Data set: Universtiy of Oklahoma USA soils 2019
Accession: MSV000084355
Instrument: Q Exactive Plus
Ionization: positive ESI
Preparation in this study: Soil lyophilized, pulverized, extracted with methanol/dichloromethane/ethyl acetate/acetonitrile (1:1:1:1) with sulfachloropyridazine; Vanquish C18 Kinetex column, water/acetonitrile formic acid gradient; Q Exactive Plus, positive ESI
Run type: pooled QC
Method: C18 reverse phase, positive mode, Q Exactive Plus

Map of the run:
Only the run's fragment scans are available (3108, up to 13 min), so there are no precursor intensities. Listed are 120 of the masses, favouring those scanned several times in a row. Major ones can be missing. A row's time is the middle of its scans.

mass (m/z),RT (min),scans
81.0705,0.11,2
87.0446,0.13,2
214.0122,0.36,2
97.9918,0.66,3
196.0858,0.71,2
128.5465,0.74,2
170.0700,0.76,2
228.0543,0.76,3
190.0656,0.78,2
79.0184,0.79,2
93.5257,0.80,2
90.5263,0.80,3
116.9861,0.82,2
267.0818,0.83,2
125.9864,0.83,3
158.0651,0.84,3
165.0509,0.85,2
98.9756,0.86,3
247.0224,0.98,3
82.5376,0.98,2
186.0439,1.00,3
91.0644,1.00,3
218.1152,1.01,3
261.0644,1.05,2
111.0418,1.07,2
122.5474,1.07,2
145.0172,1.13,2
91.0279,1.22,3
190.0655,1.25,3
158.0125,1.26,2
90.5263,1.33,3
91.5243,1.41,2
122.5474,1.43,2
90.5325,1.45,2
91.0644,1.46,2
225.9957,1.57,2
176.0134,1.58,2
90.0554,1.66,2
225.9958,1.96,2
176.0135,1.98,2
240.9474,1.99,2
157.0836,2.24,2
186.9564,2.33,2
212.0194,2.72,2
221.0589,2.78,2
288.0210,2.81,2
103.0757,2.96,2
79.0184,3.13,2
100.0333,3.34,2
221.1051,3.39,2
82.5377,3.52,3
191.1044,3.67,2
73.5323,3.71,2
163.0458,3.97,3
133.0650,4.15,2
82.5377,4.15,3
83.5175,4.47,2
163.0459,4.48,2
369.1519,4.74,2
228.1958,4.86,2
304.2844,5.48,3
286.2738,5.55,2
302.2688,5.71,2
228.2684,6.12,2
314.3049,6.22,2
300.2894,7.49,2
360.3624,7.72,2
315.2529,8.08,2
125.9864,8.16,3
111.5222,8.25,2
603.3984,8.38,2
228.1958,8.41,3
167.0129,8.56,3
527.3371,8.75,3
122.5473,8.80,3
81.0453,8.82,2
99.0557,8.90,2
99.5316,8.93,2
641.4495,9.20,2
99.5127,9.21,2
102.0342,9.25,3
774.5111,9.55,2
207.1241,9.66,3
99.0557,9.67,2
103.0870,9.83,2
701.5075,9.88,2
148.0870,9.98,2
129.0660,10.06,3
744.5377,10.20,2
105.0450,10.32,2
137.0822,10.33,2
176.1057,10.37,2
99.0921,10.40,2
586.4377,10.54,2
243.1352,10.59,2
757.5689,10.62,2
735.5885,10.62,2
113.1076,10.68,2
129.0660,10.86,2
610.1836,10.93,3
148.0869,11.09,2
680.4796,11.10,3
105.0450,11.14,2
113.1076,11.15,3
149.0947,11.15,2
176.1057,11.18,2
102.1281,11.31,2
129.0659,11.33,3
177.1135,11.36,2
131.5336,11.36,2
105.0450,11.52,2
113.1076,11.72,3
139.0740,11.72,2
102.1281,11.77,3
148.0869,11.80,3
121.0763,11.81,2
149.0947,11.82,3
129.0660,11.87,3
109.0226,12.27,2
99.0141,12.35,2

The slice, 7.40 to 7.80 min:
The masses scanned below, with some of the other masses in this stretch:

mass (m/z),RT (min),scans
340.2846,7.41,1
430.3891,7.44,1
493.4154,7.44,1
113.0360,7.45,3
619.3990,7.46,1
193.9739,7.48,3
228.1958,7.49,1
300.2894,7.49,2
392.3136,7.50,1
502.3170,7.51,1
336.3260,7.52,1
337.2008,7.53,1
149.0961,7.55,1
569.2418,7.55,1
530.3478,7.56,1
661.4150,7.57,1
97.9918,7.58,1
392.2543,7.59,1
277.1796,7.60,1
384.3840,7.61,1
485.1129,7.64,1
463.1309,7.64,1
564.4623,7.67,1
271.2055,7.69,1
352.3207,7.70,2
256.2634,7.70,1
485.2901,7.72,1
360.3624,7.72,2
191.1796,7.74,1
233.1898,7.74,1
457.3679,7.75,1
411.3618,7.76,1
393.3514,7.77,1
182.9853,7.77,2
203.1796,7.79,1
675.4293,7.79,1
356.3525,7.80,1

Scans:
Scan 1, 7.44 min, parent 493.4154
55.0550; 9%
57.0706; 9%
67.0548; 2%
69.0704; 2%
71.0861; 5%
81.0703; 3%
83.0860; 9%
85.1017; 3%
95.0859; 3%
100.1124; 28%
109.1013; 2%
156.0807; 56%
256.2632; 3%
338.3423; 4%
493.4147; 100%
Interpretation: C33H53N2O+; most likely C33H53N2O as [M]+. No structure assigned.
Peak assignments: 55.0550 = C4H7+ | 57.0706 = C4H9+ | 71.0861 = C5H11+ | 81.0703 = C6H9+ | 83.0860 = C6H11+ | 85.1017 = C6H13+ | 95.0859 = C7H11+ | 100.1124 = C6H14N+ | 156.0807 = C11H10N+ | 256.2632 = C16H34NO+ | 338.3423 = C22H44NO+ (loss of C11H9N) | 493.4147 = precursor

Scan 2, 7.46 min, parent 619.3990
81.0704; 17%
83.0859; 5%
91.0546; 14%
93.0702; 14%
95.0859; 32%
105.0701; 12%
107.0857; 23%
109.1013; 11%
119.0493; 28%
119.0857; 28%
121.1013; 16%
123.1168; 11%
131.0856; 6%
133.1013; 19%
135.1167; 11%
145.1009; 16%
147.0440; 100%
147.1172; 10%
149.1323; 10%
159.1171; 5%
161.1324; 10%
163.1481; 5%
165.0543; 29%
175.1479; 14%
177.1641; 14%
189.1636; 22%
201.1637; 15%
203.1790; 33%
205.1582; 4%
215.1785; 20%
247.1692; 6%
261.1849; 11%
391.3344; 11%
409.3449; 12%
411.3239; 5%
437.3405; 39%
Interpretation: Tentatively 3-O-cis-Coumaroylmaslinic acid, CC1(C)CCC2(C(=O)O)CCC3(C)C(=CCC4C5(C)CC(O)C(OC(=O)C=Cc6ccc(O)cc6)C(C)(C)C5CCC43C)C2C1 or a related isomer (C39H54O6, [M+H]+). Likely class: Prenol lipids.
Peak assignments: 81.0704 = C6H9+ | 83.0859 = C6H11+ | 91.0546 = C7H7+ | 93.0702 = C7H9+ | 95.0859 = C7H11+ | 105.0701 = C8H9+ | 107.0857 = C8H11+ | 109.1013 = C8H13+ | 119.0493 = C8H7O+ | 119.0857 = C9H11+ | 121.1013 = C9H13+ | 123.1168 = C9H15+ | 131.0856 = C10H11+ | 133.1013 = C10H13+ | 135.1167 = C10H15+ | 145.1009 = C11H13+ | 147.0440 = C9H7O2+ | 147.1172 = C11H15+ | 149.1323 = C11H17+ | 159.1171 = C12H15+ | 161.1324 = C12H17+ | 163.1481 = C12H19+ | 165.0543 = C9H9O3+ | 175.1479 = C13H19+ | 177.1641 = C13H21+ | 189.1636 = C14H21+ | 201.1637 = C15H21+ | 203.1790 = C15H23+ | 205.1582 = C14H21O+ | 247.1692 = C16H23O2+ | 261.1849 = C17H25O2+ | 437.3405 = C30H45O2+ (loss of C9H10O4)
Candidates for C39H54O6 [M+H]+, with the chance of each: 3-O-cis-Coumaroylmaslinic acid, CC1(C)CCC2(C(=O)O)CCC3(C)C(=CCC4C5(C)CC(O)C(OC(=O)C=Cc6ccc(O)cc6)C(C)(C)C5CCC43C)C2C1 (12%) | CC1CCC2(C(=O)O)CCC3(C)C(=CCC4C5(C)CC(O)C(OC(=O)C=Cc6ccc(O)cc6)C(C)(C)C5CCC43C)C2C1C (7%) | coumaroylhederagenin, CC1(C)CCC2(C(=O)O)CCC3(C)C(=CCC4C5(C)CCC(O)C(C)(COC(=O)C=Cc6ccc(O)cc6)C5CCC43C)C2C1 (3%) | other (78%)

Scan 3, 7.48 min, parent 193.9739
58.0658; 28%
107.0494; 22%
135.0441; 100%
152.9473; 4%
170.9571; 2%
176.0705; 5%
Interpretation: No annotation.

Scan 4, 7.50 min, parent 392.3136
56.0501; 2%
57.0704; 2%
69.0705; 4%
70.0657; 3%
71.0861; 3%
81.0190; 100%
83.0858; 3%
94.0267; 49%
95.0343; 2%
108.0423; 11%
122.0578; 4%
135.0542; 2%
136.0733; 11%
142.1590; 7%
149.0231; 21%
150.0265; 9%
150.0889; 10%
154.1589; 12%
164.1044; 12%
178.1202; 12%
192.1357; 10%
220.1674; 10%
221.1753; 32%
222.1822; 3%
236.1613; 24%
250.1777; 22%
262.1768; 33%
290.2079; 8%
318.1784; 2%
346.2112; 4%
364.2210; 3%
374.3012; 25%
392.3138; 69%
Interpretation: C22H43NNaO3+; most likely C22H43NO3 as [M+Na]+. No structure assigned. Another ion of the same compound would help confirm this.
Peak assignments: 94.0267 = C3H5NNaO+ | 108.0423 = C4H7NNaO+ | 122.0578 = C5H9NNaO+ | 136.0733 = C6H11NNaO+ | 142.1590 = C9H20N+ | 150.0889 = C7H13NNaO+ | 154.1589 = C10H20N+ | 164.1044 = C8H15NNaO+ | 178.1202 = C9H17NNaO+ | 192.1357 = C10H19NNaO+ | 220.1674 = C12H23NNaO+ (loss of C10H20O2) | 250.1777 = C13H25NNaO2+ (loss of C9H18O) | 392.3138 = precursor

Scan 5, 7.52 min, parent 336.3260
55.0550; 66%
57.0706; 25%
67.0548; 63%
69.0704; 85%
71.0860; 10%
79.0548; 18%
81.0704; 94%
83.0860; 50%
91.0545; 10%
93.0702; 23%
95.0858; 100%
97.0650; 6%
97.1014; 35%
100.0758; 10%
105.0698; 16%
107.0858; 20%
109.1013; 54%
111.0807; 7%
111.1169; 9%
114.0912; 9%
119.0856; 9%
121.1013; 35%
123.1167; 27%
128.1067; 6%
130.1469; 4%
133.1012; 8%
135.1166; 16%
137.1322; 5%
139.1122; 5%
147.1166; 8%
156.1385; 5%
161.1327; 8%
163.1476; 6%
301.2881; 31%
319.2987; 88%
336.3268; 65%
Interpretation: A weak lead: FA 22:2 amide, C22H41NO, [M+H]+.
Peak assignments: 55.0550 = C4H7+ | 57.0706 = C4H9+ | 67.0548 = C5H7+ | 69.0704 = C5H9+ | 71.0860 = C5H11+ | 79.0548 = C6H7+ | 81.0704 = C6H9+ | 83.0860 = C6H11+ | 91.0545 = C7H7+ | 93.0702 = C7H9+ | 95.0858 = C7H11+ | 97.0650 = C6H9O+ | 97.1014 = C7H13+ | 100.0758 = C5H10NO+ | 105.0698 = C8H9+ | 107.0858 = C8H11+ | 109.1013 = C8H13+ | 111.0807 = C7H11O+ | 111.1169 = C8H15+ | 114.0912 = C6H12NO+ | 119.0856 = C9H11+ | 121.1013 = C9H13+ | 123.1167 = C9H15+ | 128.1067 = C7H14NO+ | 133.1012 = C10H13+ | 135.1166 = C10H15+ | 137.1322 = C10H17+ (loss of C12H25NO) | 139.1122 = C9H15O+ (loss of C13H27N) | 147.1166 = C11H15+ | 156.1385 = C9H18NO+ (loss of C13H24) | 161.1327 = C12H17+ | 163.1476 = C12H19+ (loss of C10H23NO) | 336.3268 = precursor

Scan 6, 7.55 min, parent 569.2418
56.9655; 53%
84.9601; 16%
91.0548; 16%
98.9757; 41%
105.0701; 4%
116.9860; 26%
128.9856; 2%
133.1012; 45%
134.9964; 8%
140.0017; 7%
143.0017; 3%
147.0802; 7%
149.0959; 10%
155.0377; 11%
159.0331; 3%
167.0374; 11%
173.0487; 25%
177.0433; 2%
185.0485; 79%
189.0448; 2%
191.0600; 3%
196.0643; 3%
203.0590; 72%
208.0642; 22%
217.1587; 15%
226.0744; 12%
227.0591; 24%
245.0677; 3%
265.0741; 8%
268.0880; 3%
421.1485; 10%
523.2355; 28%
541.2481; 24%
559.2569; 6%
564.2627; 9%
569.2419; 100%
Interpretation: Losses from the precursor: CO to 541.2481, CH2O2 to 523.2355. Fragments with one fitting formula: 133.1012 C10H13+, 91.0548 C7H7+.

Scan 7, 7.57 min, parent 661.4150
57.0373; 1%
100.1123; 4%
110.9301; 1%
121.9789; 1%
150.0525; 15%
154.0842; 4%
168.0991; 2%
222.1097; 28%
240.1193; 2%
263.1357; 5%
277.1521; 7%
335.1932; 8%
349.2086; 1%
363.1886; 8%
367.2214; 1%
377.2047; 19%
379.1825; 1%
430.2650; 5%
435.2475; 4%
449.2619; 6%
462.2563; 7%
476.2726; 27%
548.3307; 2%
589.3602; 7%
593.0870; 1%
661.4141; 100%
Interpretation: C33H58N4NaO8+; most likely C33H58N4O8 as [M+Na]+. No structure assigned.
Peak assignments: 100.1123 = C6H14N+ | 150.0525 = C6H9NNaO2+ | 154.0842 = C6H13NNaO2+ | 240.1193 = C7H18N3O6+ | 263.1357 = C9H19N4O5+ | 335.1932 = C13H27N4O6+ | 367.2214 = C17H32N2NaO5+ | 462.2563 = C22H37N3NaO6+ (loss of C11H21NO2) | 476.2726 = C23H39N3NaO6+ (loss of C10H19NO2) | 548.3307 = C27H47N3NaO7+ (loss of C6H11NO) | 661.4141 = precursor
Candidates for C33H58N4O8 [M+Na]+, with the chance of each: Sporidesmolide-I, CC(C)CC1N=C(O)C(C(C)C)N=C(O)C(C(C)C)OC(=O)C(CC(C)C)N(C)C(=O)C(C(C)C)N=C(O)C(C(C)C)OC1=O (16%) | CC(C)CC1NC(=O)C(C(C)C)NC(=O)CC(C)COC(=O)C(CC(C)C)N(C)C(=O)C(C(C)C)NC(=O)C(C(C)C)OC1=O (14%) | other (70%)

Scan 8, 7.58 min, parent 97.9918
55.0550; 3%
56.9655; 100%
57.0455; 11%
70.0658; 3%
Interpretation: Likely inorganic or metal-containing ion. A better scan would help confirm this.

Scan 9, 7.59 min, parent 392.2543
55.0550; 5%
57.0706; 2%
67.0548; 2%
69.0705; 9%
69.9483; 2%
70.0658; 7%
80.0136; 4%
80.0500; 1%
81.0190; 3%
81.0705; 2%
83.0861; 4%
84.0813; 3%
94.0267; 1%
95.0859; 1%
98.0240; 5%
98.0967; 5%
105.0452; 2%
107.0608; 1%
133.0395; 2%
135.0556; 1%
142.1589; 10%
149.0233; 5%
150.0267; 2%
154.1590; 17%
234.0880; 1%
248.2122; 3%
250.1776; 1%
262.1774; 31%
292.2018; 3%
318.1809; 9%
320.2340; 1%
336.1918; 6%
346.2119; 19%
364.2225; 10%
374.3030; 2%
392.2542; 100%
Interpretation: Losses from the precursor: C2H4 to 364.2225, C2H6O to 346.2119, C4H8 to 336.1918. Tentative formulas, best first: C21H34N3O4+ 0.73. Top candidate: [M+H]+ of C21H33N3O4. If C21H34N3O4+: assigned ions: 364.2225 C19H30N3O4+, 346.2119 C19H28N3O3+, 336.1918 C17H26N3O4+, 318.1809 C17H24N3O3+, 292.2018 C16H26N3O2+, 262.1774 C11H24N3O4+, 248.2122 C15H26N3+, 154.1590 C10H20N+, 149.0233 C8H5O3+, 142.1589 C9H20N+, 133.0395 C7H5N2O+, 105.0452 C6H5N2+, 98.0967 C6H12N+, 98.0240 C4H4NO2+, 84.0813 C5H10N+, 83.0861 C6H11+, 81.0705 C6H9+, 80.0136 C4H2NO+, 70.0658 C4H8N+, 69.0705 C5H9+, 67.0548 C5H7+, 57.0706 C4H9+, 55.0550 C4H7+.

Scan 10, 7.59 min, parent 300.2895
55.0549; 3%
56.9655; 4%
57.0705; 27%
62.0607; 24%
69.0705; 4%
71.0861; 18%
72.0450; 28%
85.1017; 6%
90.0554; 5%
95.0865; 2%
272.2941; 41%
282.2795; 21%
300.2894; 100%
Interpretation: N-acylethanolamine; NAE 16:0; C18H37NO2; [M+H]+. The spectrum gives chain length, not branching or attachment site.
Peak assignments: 55.0549 = C4H7+ | 57.0705 = C4H9+ | 62.0607 = C2H8NO+ | 69.0705 = C5H9+ | 71.0861 = C5H11+ | 72.0450 = C3H6NO+ | 85.1017 = C6H13+ | 90.0554 = C3H8NO2+ | 95.0865 = C7H11+ | 272.2941 = C17H38NO+ (loss of CO) | 282.2795 = C18H36NO+ (loss of H2O) | 300.2894 = precursor

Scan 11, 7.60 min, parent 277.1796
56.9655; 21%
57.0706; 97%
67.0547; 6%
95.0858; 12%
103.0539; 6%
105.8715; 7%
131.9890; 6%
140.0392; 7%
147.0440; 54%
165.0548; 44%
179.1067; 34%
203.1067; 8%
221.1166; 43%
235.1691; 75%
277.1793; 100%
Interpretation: [M+H]+ of C17H24O3; best candidate, uncertain: 3,5-Di-tert-butyl-4-hydroxycinnamic acid, (E)-, CC(C)(C)c1cc(C=CC(=O)O)cc(C(C)(C)C)c1O.
Peak assignments: 57.0706 = C4H9+ | 67.0547 = C5H7+ | 95.0858 = C7H11+ (loss of C10H14O3) | 103.0539 = C8H7+ (loss of C9H18O3) | 147.0440 = C9H7O2+ (loss of C8H18O) | 165.0548 = C9H9O3+ (loss of C8H16) | 179.1067 = C11H15O2+ (loss of C6H10O) | 203.1067 = C13H15O2+ (loss of C4H10O) | 235.1691 = C15H23O2+ (loss of C2H2O) | 277.1793 = precursor
Candidates for C17H24O3 [M+H]+, with the chance of each: 3,5-Di-tert-butyl-4-hydroxycinnamic acid, (E)-, CC(C)(C)c1cc(C=CC(=O)O)cc(C(C)(C)C)c1O (59%) | other (41%)

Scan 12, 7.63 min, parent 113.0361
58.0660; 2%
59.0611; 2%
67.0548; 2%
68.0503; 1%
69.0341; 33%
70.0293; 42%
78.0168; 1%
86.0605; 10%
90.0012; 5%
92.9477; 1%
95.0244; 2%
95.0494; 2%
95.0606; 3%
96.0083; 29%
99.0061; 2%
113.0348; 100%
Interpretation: [M+H]+ of C4H4N2O2; best candidate, uncertain: Uracil, O=c1cc[nH]c(=O)[nH]1.
Peak assignments: 70.0293 = C3H4NO+ (loss of HNCO) | 95.0244 = C4H3N2O+ (loss of H2O) | 96.0083 = C4H2NO2+ (loss of NH3) | 113.0348 = precursor
Candidates for C4H4N2O2 [M+H]+, with the chance of each: Uracil, O=c1cc[nH]c(=O)[nH]1 (52%) | other (48%)

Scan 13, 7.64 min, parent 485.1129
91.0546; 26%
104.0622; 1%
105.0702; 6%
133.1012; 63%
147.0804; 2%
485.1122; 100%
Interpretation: Ion formula C23H21F3N2NaO3S+; adduct and structure open. Another ion of the same compound would help confirm this.
Peak assignments: 105.0702 = C8H9+ | 133.1012 = C10H13+ | 485.1122 = precursor

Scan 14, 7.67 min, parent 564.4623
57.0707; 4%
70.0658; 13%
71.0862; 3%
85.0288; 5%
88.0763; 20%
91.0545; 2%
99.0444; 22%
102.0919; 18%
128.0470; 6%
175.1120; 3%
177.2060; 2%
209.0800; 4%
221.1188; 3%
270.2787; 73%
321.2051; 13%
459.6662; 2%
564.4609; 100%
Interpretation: Precursor ion composition C34H62NO5+; no structure assigned.
Peak assignments: 57.0707 = C4H9+ | 85.0288 = C4H5O2+ | 99.0444 = C5H7O2+ | 175.1120 = C12H15O+ | 270.2787 = C17H36NO+ | 564.4609 = precursor

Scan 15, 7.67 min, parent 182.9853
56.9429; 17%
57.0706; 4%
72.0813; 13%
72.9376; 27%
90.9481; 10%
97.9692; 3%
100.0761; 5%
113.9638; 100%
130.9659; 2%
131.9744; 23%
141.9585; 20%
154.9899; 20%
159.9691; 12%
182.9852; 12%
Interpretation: Likely inorganic or metal-containing ion.

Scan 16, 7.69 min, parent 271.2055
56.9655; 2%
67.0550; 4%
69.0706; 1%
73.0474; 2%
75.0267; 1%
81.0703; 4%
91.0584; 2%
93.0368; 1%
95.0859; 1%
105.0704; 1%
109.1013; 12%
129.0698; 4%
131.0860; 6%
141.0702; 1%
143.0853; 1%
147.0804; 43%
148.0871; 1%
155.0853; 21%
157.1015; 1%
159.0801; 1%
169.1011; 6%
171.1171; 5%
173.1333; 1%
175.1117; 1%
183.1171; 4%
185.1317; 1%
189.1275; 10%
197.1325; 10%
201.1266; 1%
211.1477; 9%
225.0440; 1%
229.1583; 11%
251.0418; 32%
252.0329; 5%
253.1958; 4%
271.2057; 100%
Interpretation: C19H27O+; most likely C19H26O as [M+H]+. No structure assigned.
Peak assignments: 67.0550 = C5H7+ | 81.0703 = C6H9+ (loss of C13H18O) | 109.1013 = C8H13+ (loss of C11H14O) | 129.0698 = C10H9+ (loss of C9H18O) | 131.0860 = C10H11+ (loss of C9H16O) | 147.0804 = C10H11O+ (loss of C9H16) | 155.0853 = C12H11+ (loss of C7H16O) | 169.1011 = C13H13+ (loss of C6H14O) | 171.1171 = C13H15+ (loss of C6H12O) | 183.1171 = C14H15+ (loss of C5H12O) | 189.1275 = C13H17O+ (loss of C6H10) | 197.1325 = C15H17+ (loss of C4H10O) | 211.1477 = C16H19+ (loss of C3H8O) | 229.1583 = C16H21O+ (loss of C3H6) | 253.1958 = C19H25+ (loss of H2O) | 271.2057 = precursor
Candidates for C19H26O [M+H]+, with the chance of each: CC(C)c1ccc2c(c1)C(=O)CC1C(C)CCCC21C (in silico) (18%) | 1,1,4a-trimethyl-7-propan-2-yl-3,4-dihydro-2H-fluoren-9-ol, CC(C)c1ccc2c(c1)C(O)=C1C(C)(C)CCCC12C (5%) | other (77%)

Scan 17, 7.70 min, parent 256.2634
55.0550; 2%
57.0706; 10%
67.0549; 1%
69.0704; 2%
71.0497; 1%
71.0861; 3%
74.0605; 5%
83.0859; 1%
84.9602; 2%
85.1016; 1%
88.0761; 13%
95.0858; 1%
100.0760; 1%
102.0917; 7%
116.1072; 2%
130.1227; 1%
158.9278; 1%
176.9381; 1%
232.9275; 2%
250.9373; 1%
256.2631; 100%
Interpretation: Putatively Palmitamide (C16H33NO, [M+H]+): CCCCCCCCCCCCCCCC(N)=O Lipid shorthand: FA 16:0 amide. Branching and double-bond position are not determined by this spectrum.
Peak assignments: 55.0550 = C4H7+ | 57.0706 = C4H9+ (loss of C12H25NO) | 67.0549 = C5H7+ | 69.0704 = C5H9+ (loss of C11H25NO) | 71.0497 = C4H7O+ (loss of C12H27N) | 71.0861 = C5H11+ (loss of C11H23NO) | 74.0605 = C3H8NO+ (loss of C13H26) | 83.0859 = C6H11+ (loss of C10H23NO) | 85.1016 = C6H13+ (loss of C10H21NO) | 88.0761 = C4H10NO+ (loss of C12H24) | 95.0858 = C7H11+ | 100.0760 = C5H10NO+ (loss of C11H24) | 102.0917 = C5H12NO+ (loss of C11H22) | 116.1072 = C6H14NO+ (loss of C10H20) | 130.1227 = C7H16NO+ (loss of C9H18) | 256.2631 = precursor

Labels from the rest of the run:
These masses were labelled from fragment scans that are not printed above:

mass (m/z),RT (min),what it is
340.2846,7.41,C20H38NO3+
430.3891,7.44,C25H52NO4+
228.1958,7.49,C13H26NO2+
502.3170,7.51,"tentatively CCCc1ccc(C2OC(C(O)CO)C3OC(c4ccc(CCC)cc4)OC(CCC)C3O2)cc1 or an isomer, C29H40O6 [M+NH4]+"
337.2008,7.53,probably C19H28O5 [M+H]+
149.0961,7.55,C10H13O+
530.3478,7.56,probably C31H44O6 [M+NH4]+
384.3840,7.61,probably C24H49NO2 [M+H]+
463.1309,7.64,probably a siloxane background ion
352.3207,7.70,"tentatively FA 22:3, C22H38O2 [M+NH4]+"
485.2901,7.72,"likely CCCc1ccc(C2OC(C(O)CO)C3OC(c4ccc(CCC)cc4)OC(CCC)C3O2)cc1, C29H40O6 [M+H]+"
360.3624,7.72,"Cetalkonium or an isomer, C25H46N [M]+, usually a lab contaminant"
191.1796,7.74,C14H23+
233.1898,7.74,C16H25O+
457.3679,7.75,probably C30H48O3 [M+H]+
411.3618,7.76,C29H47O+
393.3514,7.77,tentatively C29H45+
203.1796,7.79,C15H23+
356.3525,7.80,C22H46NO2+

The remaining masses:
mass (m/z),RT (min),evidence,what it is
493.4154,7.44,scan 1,probably C33H53N2O [M]+
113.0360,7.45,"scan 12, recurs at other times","tentatively Uracil, C4H4N2O2 [M+H]+ (perhaps background, or a peak's tail)"
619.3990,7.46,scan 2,"tentatively 3-O-cis-Coumaroylmaslinic acid or an isomer, C39H54O6 [M+H]+"
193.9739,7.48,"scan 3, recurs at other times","no label (perhaps background, or a peak's tail)"
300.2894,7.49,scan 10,"NAE 16:0, C18H37NO2 [M+H]+"
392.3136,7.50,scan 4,probably C22H43NO3 [M+Na]+
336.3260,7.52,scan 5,"tentatively FA 22:2 amide, C22H41NO [M+H]+, usually a lab contaminant"
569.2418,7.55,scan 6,no label
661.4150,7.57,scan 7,probably C33H58N4O8 [M+Na]+
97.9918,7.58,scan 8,probably an inorganic or metal-containing ion
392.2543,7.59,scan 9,no label
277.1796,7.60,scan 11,"tentatively 3,5-Di-tert-butyl-4-hydroxycinnamic acid, (E)-, C17H24O3 [M+H]+, usually a lab contaminant"
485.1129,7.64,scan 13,probably C23H21F3N2NaO3S+
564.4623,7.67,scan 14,C34H62NO5+
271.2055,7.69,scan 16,probably C19H26O [M+H]+
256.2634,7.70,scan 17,"putatively Palmitamide or an isomer, C16H33NO [M+H]+, usually a lab contaminant"
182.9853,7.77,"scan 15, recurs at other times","probably an inorganic or metal-containing ion (perhaps background, or a peak's tail)"
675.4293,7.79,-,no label